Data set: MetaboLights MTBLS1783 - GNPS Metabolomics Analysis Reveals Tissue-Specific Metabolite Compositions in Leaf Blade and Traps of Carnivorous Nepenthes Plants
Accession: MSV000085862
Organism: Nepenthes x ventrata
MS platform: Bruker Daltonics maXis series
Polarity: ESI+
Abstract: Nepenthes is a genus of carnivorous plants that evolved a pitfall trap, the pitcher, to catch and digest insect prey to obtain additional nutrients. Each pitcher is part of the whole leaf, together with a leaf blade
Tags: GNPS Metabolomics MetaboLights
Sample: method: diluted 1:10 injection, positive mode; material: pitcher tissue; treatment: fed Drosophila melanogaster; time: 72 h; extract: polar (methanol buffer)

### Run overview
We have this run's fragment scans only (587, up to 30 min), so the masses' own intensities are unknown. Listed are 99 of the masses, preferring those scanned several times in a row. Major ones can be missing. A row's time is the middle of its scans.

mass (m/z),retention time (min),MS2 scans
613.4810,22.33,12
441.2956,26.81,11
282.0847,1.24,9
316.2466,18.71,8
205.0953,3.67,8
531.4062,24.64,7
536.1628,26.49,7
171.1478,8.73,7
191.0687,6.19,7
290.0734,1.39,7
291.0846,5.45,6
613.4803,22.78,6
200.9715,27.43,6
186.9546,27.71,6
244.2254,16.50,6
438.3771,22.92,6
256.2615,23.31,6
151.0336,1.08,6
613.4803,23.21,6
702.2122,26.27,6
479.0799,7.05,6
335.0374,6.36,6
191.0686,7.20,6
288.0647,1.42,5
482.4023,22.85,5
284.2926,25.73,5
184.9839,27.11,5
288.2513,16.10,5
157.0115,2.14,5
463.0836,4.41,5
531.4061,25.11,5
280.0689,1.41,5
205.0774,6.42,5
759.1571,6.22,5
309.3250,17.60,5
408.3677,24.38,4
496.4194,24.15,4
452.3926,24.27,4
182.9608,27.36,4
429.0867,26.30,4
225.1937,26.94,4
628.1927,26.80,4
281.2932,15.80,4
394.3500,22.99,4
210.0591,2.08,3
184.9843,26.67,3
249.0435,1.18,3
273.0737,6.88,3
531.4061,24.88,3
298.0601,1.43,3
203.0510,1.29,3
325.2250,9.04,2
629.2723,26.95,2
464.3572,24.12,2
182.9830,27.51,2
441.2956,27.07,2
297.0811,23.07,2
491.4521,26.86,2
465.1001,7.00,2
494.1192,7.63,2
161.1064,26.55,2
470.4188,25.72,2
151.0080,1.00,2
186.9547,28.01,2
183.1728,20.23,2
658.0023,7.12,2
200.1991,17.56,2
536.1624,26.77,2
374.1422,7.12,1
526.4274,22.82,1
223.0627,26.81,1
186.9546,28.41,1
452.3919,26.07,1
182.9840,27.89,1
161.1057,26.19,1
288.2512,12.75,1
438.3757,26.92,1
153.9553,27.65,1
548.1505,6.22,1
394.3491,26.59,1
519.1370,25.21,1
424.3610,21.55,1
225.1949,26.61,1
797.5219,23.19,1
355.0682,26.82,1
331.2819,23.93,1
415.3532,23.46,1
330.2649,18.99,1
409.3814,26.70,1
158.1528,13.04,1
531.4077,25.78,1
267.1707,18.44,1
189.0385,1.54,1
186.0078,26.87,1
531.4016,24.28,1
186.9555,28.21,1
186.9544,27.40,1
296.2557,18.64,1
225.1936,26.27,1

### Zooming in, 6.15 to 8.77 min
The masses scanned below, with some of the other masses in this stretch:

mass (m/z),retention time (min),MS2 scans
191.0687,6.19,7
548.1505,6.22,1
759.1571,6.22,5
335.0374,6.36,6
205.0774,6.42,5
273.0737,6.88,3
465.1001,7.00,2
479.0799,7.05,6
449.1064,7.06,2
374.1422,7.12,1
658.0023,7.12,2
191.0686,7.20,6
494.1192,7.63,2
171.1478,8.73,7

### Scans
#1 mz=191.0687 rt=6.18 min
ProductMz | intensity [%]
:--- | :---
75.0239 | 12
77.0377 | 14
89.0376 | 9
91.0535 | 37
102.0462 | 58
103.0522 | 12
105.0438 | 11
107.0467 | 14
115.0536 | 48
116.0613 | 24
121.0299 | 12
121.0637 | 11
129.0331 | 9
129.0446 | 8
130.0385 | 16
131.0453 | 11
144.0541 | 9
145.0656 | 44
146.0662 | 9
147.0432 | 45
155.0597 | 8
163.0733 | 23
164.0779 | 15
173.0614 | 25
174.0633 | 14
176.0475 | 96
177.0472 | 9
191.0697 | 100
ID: Ion formula C11H11O3+; adduct and structure open.
Peak assignments: m/z 77.0377 C6H5+ | m/z 89.0376 C7H5+ | m/z 91.0535 C7H7+ | m/z 102.0462 C8H6+• | m/z 115.0536 C9H7+ loss of C2H4O3 | m/z 116.0613 C9H8+• | m/z 121.0637 C8H9O+ loss of C3H2O2 | m/z 129.0331 C9H5O+ loss of C2H6O2 | m/z 145.0656 C10H9O+ loss of CH2O2 | m/z 147.0432 C9H7O2+ loss of C2H4O | m/z 176.0475 C10H8O3+• | m/z 191.0697 C11H11O3+ (precursor)

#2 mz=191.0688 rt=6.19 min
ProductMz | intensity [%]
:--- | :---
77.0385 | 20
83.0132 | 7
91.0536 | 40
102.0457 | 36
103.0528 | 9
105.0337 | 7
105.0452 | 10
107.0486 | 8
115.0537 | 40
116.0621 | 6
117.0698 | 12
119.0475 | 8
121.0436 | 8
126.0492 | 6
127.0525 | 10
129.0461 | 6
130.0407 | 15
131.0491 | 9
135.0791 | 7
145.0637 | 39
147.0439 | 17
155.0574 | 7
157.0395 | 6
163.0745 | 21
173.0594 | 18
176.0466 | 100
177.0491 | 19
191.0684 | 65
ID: Ion formula C11H11O3+; adduct and structure open.
Peak assignments: m/z 77.0385 C6H5+ | m/z 83.0132 C4H3O2+ | m/z 91.0536 C7H7+ | m/z 102.0457 C8H6+• | m/z 103.0528 C8H7+ loss of C3H4O3 | m/z 105.0337 C7H5O+ loss of C4H6O2 | m/z 107.0486 C7H7O+ loss of C4H4O2 | m/z 115.0537 C9H7+ loss of C2H4O3 | m/z 117.0698 C9H9+ loss of C2H2O3 | m/z 130.0407 C9H6O+• | m/z 131.0491 C9H7O+ loss of C2H4O2 | m/z 135.0791 C9H11O+ loss of C2O2 | m/z 145.0637 C10H9O+ loss of CH2O2 | m/z 147.0439 C9H7O2+ loss of C2H4O | m/z 163.0745 C10H11O2+ loss of CO | m/z 173.0594 C11H9O2+ loss of H2O | m/z 176.0466 C10H8O3+• | m/z 191.0684 C11H11O3+ (precursor)

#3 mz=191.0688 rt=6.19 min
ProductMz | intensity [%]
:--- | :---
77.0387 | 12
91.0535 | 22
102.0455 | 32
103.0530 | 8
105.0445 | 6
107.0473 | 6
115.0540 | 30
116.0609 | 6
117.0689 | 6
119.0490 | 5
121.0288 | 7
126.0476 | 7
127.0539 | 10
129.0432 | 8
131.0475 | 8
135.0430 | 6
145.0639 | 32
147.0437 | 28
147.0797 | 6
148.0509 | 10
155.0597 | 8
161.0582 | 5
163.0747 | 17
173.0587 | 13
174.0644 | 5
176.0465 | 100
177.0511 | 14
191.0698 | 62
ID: Ion formula C11H11O3+; adduct and structure open.
Peak assignments: m/z 77.0387 C6H5+ | m/z 91.0535 C7H7+ | m/z 102.0455 C8H6+• | m/z 103.0530 C8H7+ loss of C3H4O3 | m/z 115.0540 C9H7+ loss of C2H4O3 | m/z 117.0689 C9H9+ loss of C2H2O3 | m/z 119.0490 C8H7O+ loss of C3H4O2 | m/z 121.0288 C7H5O2+ loss of C4H6O | m/z 127.0539 C10H7+ loss of CH2O2 + H2O | m/z 135.0430 C8H7O2+ loss of C3H4O | m/z 145.0639 C10H9O+ loss of CH2O2 | m/z 147.0437 C9H7O2+ loss of C2H4O | m/z 147.0797 C10H11O+ loss of CO2 | m/z 148.0509 C9H8O2+• | m/z 161.0582 C10H9O2+ loss of CH2O | m/z 163.0747 C10H11O2+ loss of CO | m/z 173.0587 C11H9O2+ loss of H2O | m/z 176.0465 C10H8O3+• | m/z 191.0698 C11H11O3+ (precursor)

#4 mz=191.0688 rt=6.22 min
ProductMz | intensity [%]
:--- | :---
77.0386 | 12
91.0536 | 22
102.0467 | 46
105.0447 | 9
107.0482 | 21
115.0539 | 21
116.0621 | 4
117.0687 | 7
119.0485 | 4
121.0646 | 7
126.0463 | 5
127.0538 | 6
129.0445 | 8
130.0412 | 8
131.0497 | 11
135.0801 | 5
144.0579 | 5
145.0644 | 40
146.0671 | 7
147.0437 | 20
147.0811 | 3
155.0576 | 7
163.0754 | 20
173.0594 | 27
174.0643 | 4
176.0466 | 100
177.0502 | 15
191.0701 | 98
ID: Ion formula C11H11O3+; adduct and structure open.
Peak assignments: m/z 77.0386 C6H5+ | m/z 91.0536 C7H7+ | m/z 102.0467 C8H6+• | m/z 107.0482 C7H7O+ loss of C4H4O2 | m/z 115.0539 C9H7+ loss of C2H4O3 | m/z 117.0687 C9H9+ loss of C2H2O3 | m/z 121.0646 C8H9O+ loss of C3H2O2 | m/z 127.0538 C10H7+ loss of CH2O2 + H2O | m/z 131.0497 C9H7O+ loss of C2H4O2 | m/z 135.0801 C9H11O+ loss of C2O2 | m/z 145.0644 C10H9O+ loss of CH2O2 | m/z 147.0437 C9H7O2+ loss of C2H4O | m/z 163.0754 C10H11O2+ loss of CO | m/z 173.0594 C11H9O2+ loss of H2O | m/z 176.0466 C10H8O3+• | m/z 191.0701 C11H11O3+ (precursor)

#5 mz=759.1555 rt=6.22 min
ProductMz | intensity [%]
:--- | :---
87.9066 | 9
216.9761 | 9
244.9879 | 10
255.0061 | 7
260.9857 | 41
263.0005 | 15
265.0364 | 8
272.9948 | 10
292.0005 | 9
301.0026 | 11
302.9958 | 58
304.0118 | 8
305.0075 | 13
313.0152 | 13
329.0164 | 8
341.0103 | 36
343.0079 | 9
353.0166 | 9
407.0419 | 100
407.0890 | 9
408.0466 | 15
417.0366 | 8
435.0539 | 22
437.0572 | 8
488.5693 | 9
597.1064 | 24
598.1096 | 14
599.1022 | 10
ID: Losses from the precursor: C6H10O5 to 597.1064, C12H20O10 to 435.0539.

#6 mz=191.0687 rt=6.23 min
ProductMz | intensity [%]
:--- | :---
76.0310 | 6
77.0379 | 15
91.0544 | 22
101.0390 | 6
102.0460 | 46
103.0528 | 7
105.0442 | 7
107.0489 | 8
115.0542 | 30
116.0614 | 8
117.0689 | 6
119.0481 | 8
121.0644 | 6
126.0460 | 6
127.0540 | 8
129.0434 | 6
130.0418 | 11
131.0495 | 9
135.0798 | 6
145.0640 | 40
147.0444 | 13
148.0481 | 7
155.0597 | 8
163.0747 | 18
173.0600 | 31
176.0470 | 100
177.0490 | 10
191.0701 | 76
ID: Ion formula C11H11O3+; adduct and structure open.
Peak assignments: m/z 77.0379 C6H5+ | m/z 91.0544 C7H7+ | m/z 101.0390 C8H5+ loss of C3H6O3 | m/z 102.0460 C8H6+• | m/z 103.0528 C8H7+ loss of C3H4O3 | m/z 107.0489 C7H7O+ loss of C4H4O2 | m/z 115.0542 C9H7+ loss of C2H4O3 | m/z 117.0689 C9H9+ loss of C2H2O3 | m/z 119.0481 C8H7O+ loss of C3H4O2 | m/z 121.0644 C8H9O+ loss of C3H2O2 | m/z 127.0540 C10H7+ loss of CH2O2 + H2O | m/z 130.0418 C9H6O+• | m/z 131.0495 C9H7O+ loss of C2H4O2 | m/z 135.0798 C9H11O+ loss of C2O2 | m/z 145.0640 C10H9O+ loss of CH2O2 | m/z 147.0444 C9H7O2+ loss of C2H4O | m/z 163.0747 C10H11O2+ loss of CO | m/z 173.0600 C11H9O2+ loss of H2O | m/z 176.0470 C10H8O3+• | m/z 191.0701 C11H11O3+ (precursor)

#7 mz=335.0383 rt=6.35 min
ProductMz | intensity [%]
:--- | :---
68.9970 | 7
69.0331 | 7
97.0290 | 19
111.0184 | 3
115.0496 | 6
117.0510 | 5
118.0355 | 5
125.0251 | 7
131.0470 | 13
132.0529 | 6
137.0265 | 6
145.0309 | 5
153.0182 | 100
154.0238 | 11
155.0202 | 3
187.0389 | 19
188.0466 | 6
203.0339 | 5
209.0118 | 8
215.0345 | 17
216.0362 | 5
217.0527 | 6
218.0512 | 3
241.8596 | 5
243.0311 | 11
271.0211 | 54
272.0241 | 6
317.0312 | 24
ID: Likely formula C15H10O9 ([M+H]+, ion C15H11O9+).
Peak assignments: m/z 68.9970 C3HO2+ | m/z 69.0331 C4H5O+ | m/z 97.0290 C5H5O2+ | m/z 153.0182 C7H5O4+ | m/z 187.0389 C11H7O3+ | m/z 203.0339 C11H7O4+ | m/z 215.0345 C12H7O4+

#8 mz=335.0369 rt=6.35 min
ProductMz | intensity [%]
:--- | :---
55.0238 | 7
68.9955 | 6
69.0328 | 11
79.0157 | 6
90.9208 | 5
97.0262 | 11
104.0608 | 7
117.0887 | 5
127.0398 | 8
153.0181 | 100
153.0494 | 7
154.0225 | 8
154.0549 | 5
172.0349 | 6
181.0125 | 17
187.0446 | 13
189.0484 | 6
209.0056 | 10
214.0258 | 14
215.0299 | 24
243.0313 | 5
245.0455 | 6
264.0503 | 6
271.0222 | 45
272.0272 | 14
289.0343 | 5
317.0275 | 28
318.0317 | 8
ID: Likely formula C15H10O9 ([M+H]+, ion C15H11O9+).
Peak assignments: m/z 69.0328 C4H5O+ | m/z 153.0181 C7H5O4+ | m/z 181.0125 C8H5O5+ | m/z 245.0455 C13H9O5+ loss of C2H2O4 | m/z 289.0343 C14H9O7+ loss of CH2O2 | m/z 317.0275 C15H9O8+ loss of H2O

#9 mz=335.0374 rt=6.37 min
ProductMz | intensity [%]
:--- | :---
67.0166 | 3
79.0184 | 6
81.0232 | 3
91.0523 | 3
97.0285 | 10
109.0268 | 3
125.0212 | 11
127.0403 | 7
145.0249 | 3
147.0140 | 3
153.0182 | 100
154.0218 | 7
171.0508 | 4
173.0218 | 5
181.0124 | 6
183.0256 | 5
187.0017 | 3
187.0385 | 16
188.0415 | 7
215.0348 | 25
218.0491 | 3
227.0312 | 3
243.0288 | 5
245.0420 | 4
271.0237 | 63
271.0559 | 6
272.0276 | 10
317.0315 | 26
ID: Likely formula C15H10O9 ([M+H]+, ion C15H11O9+).
Peak assignments: m/z 79.0184 C5H3O+ | m/z 97.0285 C5H5O2+ | m/z 153.0182 C7H5O4+ | m/z 181.0124 C8H5O5+ | m/z 187.0385 C11H7O3+ | m/z 215.0348 C12H7O4+ | m/z 243.0288 C13H7O5+ loss of C2H4O4 | m/z 245.0420 C13H9O5+ loss of C2H2O4

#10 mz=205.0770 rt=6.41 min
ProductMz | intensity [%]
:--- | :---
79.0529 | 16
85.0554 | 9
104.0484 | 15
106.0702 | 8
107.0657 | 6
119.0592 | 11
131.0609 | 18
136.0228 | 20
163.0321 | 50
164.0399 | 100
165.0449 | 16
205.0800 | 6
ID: Likely formula C11H12N2S ([M+H]+, ion C11H13N2S+).
Candidates for C11H12N2S [M+H]+, with the chance of each: 6-methyl-2-prop-2-enylsulfanyl-1H-benzimidazole, C=CCSc1nc2ccc(C)cc2[nH]1 (0.38) | 4-methyl-2-prop-2-enylsulfanyl-1H-benzimidazole, C=CCSc1nc2c(C)cccc2[nH]1 (0.04) | not listed (0.58)
Peak assignments: m/z 79.0529 C6H7+ | m/z 104.0484 C7H6N+ | m/z 119.0592 C7H7N2+ loss of C4H6S | m/z 131.0609 C8H7N2+ loss of C3H6S | m/z 163.0321 C8H7N2S+ loss of C3H6 | m/z 164.0399 C8H8N2S+• | m/z 205.0800 C11H13N2S+ (precursor)

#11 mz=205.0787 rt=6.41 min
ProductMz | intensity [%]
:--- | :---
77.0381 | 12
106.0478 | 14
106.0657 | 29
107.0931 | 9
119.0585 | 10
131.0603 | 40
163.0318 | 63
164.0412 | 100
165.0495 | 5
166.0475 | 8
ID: Likely formula C11H12N2S ([M+H]+, ion C11H13N2S+).
Candidates for C11H12N2S [M+H]+, with the chance of each: 6-methyl-2-prop-2-enylsulfanyl-1H-benzimidazole, C=CCSc1nc2ccc(C)cc2[nH]1 (0.38) | 4-methyl-2-prop-2-enylsulfanyl-1H-benzimidazole, C=CCSc1nc2c(C)cccc2[nH]1 (0.04) | not listed (0.58)
Peak assignments: m/z 77.0381 C6H5+ | m/z 106.0657 C7H8N+ loss of C4H5NS | m/z 131.0603 C8H7N2+ loss of C3H6S | m/z 163.0318 C8H7N2S+ loss of C3H6 | m/z 164.0412 C8H8N2S+•

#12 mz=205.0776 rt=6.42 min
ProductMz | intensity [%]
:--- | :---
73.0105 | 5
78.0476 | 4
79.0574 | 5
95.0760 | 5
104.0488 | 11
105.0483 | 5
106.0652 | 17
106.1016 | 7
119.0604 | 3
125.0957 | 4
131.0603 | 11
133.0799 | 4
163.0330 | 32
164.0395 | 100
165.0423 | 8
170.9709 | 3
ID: Likely formula C11H12N2S ([M+H]+, ion C11H13N2S+).
Candidates for C11H12N2S [M+H]+, with the chance of each: 6-methyl-2-prop-2-enylsulfanyl-1H-benzimidazole, C=CCSc1nc2ccc(C)cc2[nH]1 (0.38) | 4-methyl-2-prop-2-enylsulfanyl-1H-benzimidazole, C=CCSc1nc2c(C)cccc2[nH]1 (0.04) | not listed (0.58)
Peak assignments: m/z 73.0105 C3H5S+ | m/z 104.0488 C7H6N+ | m/z 105.0483 C3H9N2S+ | m/z 106.0652 C7H8N+ loss of C4H5NS | m/z 131.0603 C8H7N2+ loss of C3H6S | m/z 163.0330 C8H7N2S+ loss of C3H6 | m/z 164.0395 C8H8N2S+•

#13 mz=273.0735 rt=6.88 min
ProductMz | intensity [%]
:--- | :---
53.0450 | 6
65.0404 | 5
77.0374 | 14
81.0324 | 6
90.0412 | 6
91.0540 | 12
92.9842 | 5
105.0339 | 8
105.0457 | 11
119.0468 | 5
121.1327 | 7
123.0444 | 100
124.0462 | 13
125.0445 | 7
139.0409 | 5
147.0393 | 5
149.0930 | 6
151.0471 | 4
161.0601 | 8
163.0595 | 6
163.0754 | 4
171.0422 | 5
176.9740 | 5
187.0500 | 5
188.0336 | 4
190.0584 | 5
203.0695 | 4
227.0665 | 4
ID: Tentative composition C15H13O5+.
Peak assignments: m/z 77.0374 C6H5+ | m/z 81.0324 C5H5O+ | m/z 91.0540 C7H7+ | m/z 105.0339 C7H5O+ | m/z 123.0444 C7H7O2+ | m/z 161.0601 C10H9O2+

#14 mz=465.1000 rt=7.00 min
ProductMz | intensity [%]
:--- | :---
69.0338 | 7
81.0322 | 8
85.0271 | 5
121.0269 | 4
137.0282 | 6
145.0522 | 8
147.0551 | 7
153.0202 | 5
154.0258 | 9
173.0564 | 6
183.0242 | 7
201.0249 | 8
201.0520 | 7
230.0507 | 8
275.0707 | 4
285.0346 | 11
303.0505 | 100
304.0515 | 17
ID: Ion formula C21H21O12+; adduct and structure open. Class: Flavonoids.
Peak assignments: m/z 69.0338 C4H5O+ | m/z 81.0322 C5H5O+ | m/z 85.0271 C4H5O2+ | m/z 275.0707 C18H11O3+ | m/z 303.0505 C15H11O7+

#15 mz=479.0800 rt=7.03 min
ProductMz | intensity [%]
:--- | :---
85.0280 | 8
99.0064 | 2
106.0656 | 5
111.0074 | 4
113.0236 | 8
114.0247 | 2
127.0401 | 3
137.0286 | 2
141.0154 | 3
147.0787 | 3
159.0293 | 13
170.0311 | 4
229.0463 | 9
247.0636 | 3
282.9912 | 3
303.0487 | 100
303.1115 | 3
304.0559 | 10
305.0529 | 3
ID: [M+H]+ of C21H18O13. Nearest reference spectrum Quercetin-3-O-glucuronide, c1(OC2OC(C(=O)O)C(O)C(O)C2O)c(-c2ccc(O)c(O)c2)oc2cc(O)cc(O)c2c1=O; the fit is partial, so an isomer is as likely.
Peak assignments: m/z 85.0280 C4H5O2+ | m/z 113.0236 C5H5O3+ | m/z 159.0293 C6H7O5+ | m/z 303.0487 C15H11O7+ | m/z 304.0559 C15H12O7+•

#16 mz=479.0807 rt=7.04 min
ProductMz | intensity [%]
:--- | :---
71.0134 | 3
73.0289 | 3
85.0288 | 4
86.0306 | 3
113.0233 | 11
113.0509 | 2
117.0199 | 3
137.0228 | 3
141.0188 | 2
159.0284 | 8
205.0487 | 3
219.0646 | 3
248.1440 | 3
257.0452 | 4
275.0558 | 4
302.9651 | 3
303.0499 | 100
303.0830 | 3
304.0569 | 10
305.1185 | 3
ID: Formula C21H18O13, ion [M+H]+. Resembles Quercetin-3-O-glucuronide (O=C(O)C1OC(Oc2c(-c3ccc(O)c(O)c3)oc3cc(O)cc(O)c3c2=O)C(O)C(O)C1O) but not peak for peak; possibly an isomer.
Peak assignments: m/z 71.0134 C3H3O2+ | m/z 73.0289 C3H5O2+ | m/z 85.0288 C4H5O2+ | m/z 113.0233 C5H5O3+ | m/z 137.0228 C7H5O3+ | m/z 141.0188 C6H5O4+ | m/z 159.0284 C6H7O5+ | m/z 257.0452 C14H9O5+ | m/z 303.0499 C15H11O7+ | m/z 304.0569 C15H12O7+•

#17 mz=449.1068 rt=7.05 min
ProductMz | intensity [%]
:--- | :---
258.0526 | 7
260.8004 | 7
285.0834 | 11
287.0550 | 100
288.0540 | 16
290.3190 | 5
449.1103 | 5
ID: Ion formula C21H21O11+; adduct and structure open.
Peak assignments: m/z 287.0550 C15H11O6+ | m/z 449.1103 C21H21O11+ (precursor)

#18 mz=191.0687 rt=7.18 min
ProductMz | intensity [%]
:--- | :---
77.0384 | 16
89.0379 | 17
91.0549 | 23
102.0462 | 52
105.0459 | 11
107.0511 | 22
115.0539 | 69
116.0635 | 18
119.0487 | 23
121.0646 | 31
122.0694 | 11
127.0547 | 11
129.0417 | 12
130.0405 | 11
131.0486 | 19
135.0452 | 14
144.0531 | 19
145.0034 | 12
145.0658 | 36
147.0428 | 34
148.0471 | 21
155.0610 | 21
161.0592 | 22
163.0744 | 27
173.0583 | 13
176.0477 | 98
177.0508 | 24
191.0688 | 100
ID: Ion formula C11H11O3+; adduct and structure open.
Peak assignments: m/z 77.0384 C6H5+ | m/z 89.0379 C7H5+ | m/z 91.0549 C7H7+ | m/z 102.0462 C8H6+• | m/z 115.0539 C9H7+ loss of C2H4O3 | m/z 119.0487 C8H7O+ loss of C3H4O2 | m/z 121.0646 C8H9O+ loss of C3H2O2 | m/z 127.0547 C10H7+ loss of CH2O2 + H2O | m/z 130.0405 C9H6O+• | m/z 131.0486 C9H7O+ loss of C2H4O2 | m/z 147.0428 C9H7O2+ loss of C2H4O | m/z 161.0592 C10H9O2+ loss of CH2O | m/z 163.0744 C10H11O2+ loss of CO | m/z 173.0583 C11H9O2+ loss of H2O | m/z 176.0477 C10H8O3+• | m/z 191.0688 C11H11O3+ (precursor)

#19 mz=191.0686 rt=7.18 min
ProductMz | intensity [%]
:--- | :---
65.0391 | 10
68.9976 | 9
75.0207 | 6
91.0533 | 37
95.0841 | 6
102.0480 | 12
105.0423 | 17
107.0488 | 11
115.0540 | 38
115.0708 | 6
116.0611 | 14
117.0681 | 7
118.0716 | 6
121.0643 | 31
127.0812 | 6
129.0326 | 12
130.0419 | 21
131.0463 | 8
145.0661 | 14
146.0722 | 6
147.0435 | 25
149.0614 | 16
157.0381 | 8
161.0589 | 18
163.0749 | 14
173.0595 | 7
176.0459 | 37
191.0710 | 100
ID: Ion formula C11H11O3+; adduct and structure open.
Peak assignments: m/z 65.0391 C5H5+ | m/z 68.9976 C3HO2+ | m/z 91.0533 C7H7+ | m/z 107.0488 C7H7O+ loss of C4H4O2 | m/z 115.0540 C9H7+ loss of C2H4O3 | m/z 116.0611 C9H8+• | m/z 121.0643 C8H9O+ loss of C3H2O2 | m/z 129.0326 C9H5O+ loss of C2H6O2 | m/z 130.0419 C9H6O+• | m/z 147.0435 C9H7O2+ loss of C2H4O | m/z 161.0589 C10H9O2+ loss of CH2O | m/z 163.0749 C10H11O2+ loss of CO | m/z 173.0595 C11H9O2+ loss of H2O | m/z 176.0459 C10H8O3+• | m/z 191.0710 C11H11O3+ (precursor)

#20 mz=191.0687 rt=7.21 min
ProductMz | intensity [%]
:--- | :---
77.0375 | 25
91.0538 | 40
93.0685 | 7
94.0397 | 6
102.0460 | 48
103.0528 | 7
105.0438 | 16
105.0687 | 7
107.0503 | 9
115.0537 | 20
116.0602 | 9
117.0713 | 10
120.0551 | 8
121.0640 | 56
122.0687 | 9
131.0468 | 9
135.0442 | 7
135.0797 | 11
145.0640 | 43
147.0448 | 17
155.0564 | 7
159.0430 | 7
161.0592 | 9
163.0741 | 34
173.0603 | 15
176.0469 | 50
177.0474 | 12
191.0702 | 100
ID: Ion formula C11H11O3+; adduct and structure open.
Peak assignments: m/z 77.0375 C6H5+ | m/z 91.0538 C7H7+ | m/z 93.0685 C7H9+ loss of C4H2O3 | m/z 102.0460 C8H6+• | m/z 103.0528 C8H7+ loss of C3H4O3 | m/z 105.0687 C8H9+ loss of C3H2O3 | m/z 115.0537 C9H7+ loss of C2H4O3 | m/z 121.0640 C8H9O+ loss of C3H2O2 | m/z 135.0442 C8H7O2+ loss of C3H4O | m/z 135.0797 C9H11O+ loss of C2O2 | m/z 145.0640 C10H9O+ loss of CH2O2 | m/z 147.0448 C9H7O2+ loss of C2H4O | m/z 159.0430 C10H7O2+ loss of CH4O | m/z 161.0592 C10H9O2+ loss of CH2O | m/z 163.0741 C10H11O2+ loss of CO | m/z 173.0603 C11H9O2+ loss of H2O | m/z 176.0469 C10H8O3+• | m/z 191.0702 C11H11O3+ (precursor)

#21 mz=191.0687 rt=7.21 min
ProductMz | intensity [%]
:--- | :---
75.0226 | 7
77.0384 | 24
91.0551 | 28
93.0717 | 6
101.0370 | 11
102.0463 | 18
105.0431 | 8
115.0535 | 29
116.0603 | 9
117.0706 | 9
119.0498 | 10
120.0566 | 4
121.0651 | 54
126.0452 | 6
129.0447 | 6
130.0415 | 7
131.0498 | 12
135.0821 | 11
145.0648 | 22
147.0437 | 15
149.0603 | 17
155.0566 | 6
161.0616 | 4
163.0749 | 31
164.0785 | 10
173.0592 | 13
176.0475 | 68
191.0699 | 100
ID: Ion formula C11H11O3+; adduct and structure open.
Peak assignments: m/z 77.0384 C6H5+ | m/z 91.0551 C7H7+ | m/z 102.0463 C8H6+• | m/z 115.0535 C9H7+ loss of C2H4O3 | m/z 117.0706 C9H9+ loss of C2H2O3 | m/z 119.0498 C8H7O+ loss of C3H4O2 | m/z 121.0651 C8H9O+ loss of C3H2O2 | m/z 131.0498 C9H7O+ loss of C2H4O2 | m/z 145.0648 C10H9O+ loss of CH2O2 | m/z 147.0437 C9H7O2+ loss of C2H4O | m/z 149.0603 C9H9O2+ loss of C2H2O | m/z 163.0749 C10H11O2+ loss of CO | m/z 173.0592 C11H9O2+ loss of H2O | m/z 176.0475 C10H8O3+• | m/z 191.0699 C11H11O3+ (precursor)

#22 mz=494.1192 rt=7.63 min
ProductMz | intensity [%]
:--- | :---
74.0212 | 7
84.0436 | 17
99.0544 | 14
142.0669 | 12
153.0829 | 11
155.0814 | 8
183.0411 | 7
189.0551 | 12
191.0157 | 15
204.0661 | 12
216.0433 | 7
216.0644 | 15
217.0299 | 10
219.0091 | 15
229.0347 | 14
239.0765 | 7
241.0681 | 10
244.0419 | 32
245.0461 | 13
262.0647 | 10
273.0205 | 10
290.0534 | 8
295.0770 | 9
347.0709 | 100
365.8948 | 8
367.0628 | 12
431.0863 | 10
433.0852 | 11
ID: Likely formula C21H23N3O9S ([M+H]+, ion C21H24N3O9S+). Class: Carboxylic acids and derivatives. A better scan would help confirm this.
Candidates for C21H23N3O9S [M+H]+, with the chance of each: CC1=C(SCC(NC(=O)CCC(N)C(=O)O)C(=O)NCC(=O)O)C(=O)c2c(O)cccc2C1=O (0.36) | not listed (0.64)
Peak assignments: m/z 84.0436 C4H6NO+ | m/z 99.0544 C4H7N2O+ | m/z 155.0814 C7H11N2O2+ | m/z 183.0411 C7H7N2O4+ | m/z 189.0551 C11H9O3+ | m/z 204.0661 C11H10NO3+ | m/z 229.0347 C9H9O7+ | m/z 239.0765 C8H15O8+ | m/z 241.0681 C15H13OS+ | m/z 273.0205 C14H9O4S+ | m/z 290.0534 C7H16NO9S+ | m/z 347.0709 C16H15N2O5S+ | m/z 367.0628 C20H15O5S+

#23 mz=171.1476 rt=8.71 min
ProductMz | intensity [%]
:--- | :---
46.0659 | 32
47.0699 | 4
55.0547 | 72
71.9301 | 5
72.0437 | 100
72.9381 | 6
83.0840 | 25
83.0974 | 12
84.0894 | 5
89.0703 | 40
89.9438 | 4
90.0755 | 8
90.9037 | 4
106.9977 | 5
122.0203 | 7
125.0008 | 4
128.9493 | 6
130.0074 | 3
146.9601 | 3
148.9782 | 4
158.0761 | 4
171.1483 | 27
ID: Likely formula C9H18N2O ([M+H]+, ion C9H19N2O+). A better scan would help confirm this.
Candidates for C9H18N2O [M+H]+, with the chance of each: 3-Cyclohexyl-1,1-dimethylurea, CN(C)C(=O)NC1CCCCC1 (0.35) | not listed (0.65)
Peak assignments: m/z 46.0659 C2H8N+ | m/z 55.0547 C4H7+ | m/z 72.0437 C3H6NO+ loss of C6H13N | m/z 89.0703 C3H9N2O+ loss of C6H10 | m/z 171.1483 C9H19N2O+ (precursor)

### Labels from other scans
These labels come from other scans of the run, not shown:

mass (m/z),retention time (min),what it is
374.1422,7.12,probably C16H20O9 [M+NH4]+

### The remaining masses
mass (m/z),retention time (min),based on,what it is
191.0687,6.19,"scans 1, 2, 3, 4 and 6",C11H11O3+
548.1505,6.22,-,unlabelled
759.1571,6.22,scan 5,unlabelled
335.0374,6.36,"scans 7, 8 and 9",probably C15H10O9 [M+H]+
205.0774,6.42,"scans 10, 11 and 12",probably C11H12N2S [M+H]+
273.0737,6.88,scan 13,tentatively C15H13O5+
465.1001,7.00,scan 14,C21H21O12+
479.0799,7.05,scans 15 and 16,"tentatively Quercetin-3-O-glucuronide or an isomer, C21H18O13 [M+H]+"
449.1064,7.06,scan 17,C21H21O11+
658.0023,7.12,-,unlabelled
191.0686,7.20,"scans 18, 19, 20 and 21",C11H11O3+
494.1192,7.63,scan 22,probably C21H23N3O9S [M+H]+
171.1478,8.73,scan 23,probably C9H18N2O [M+H]+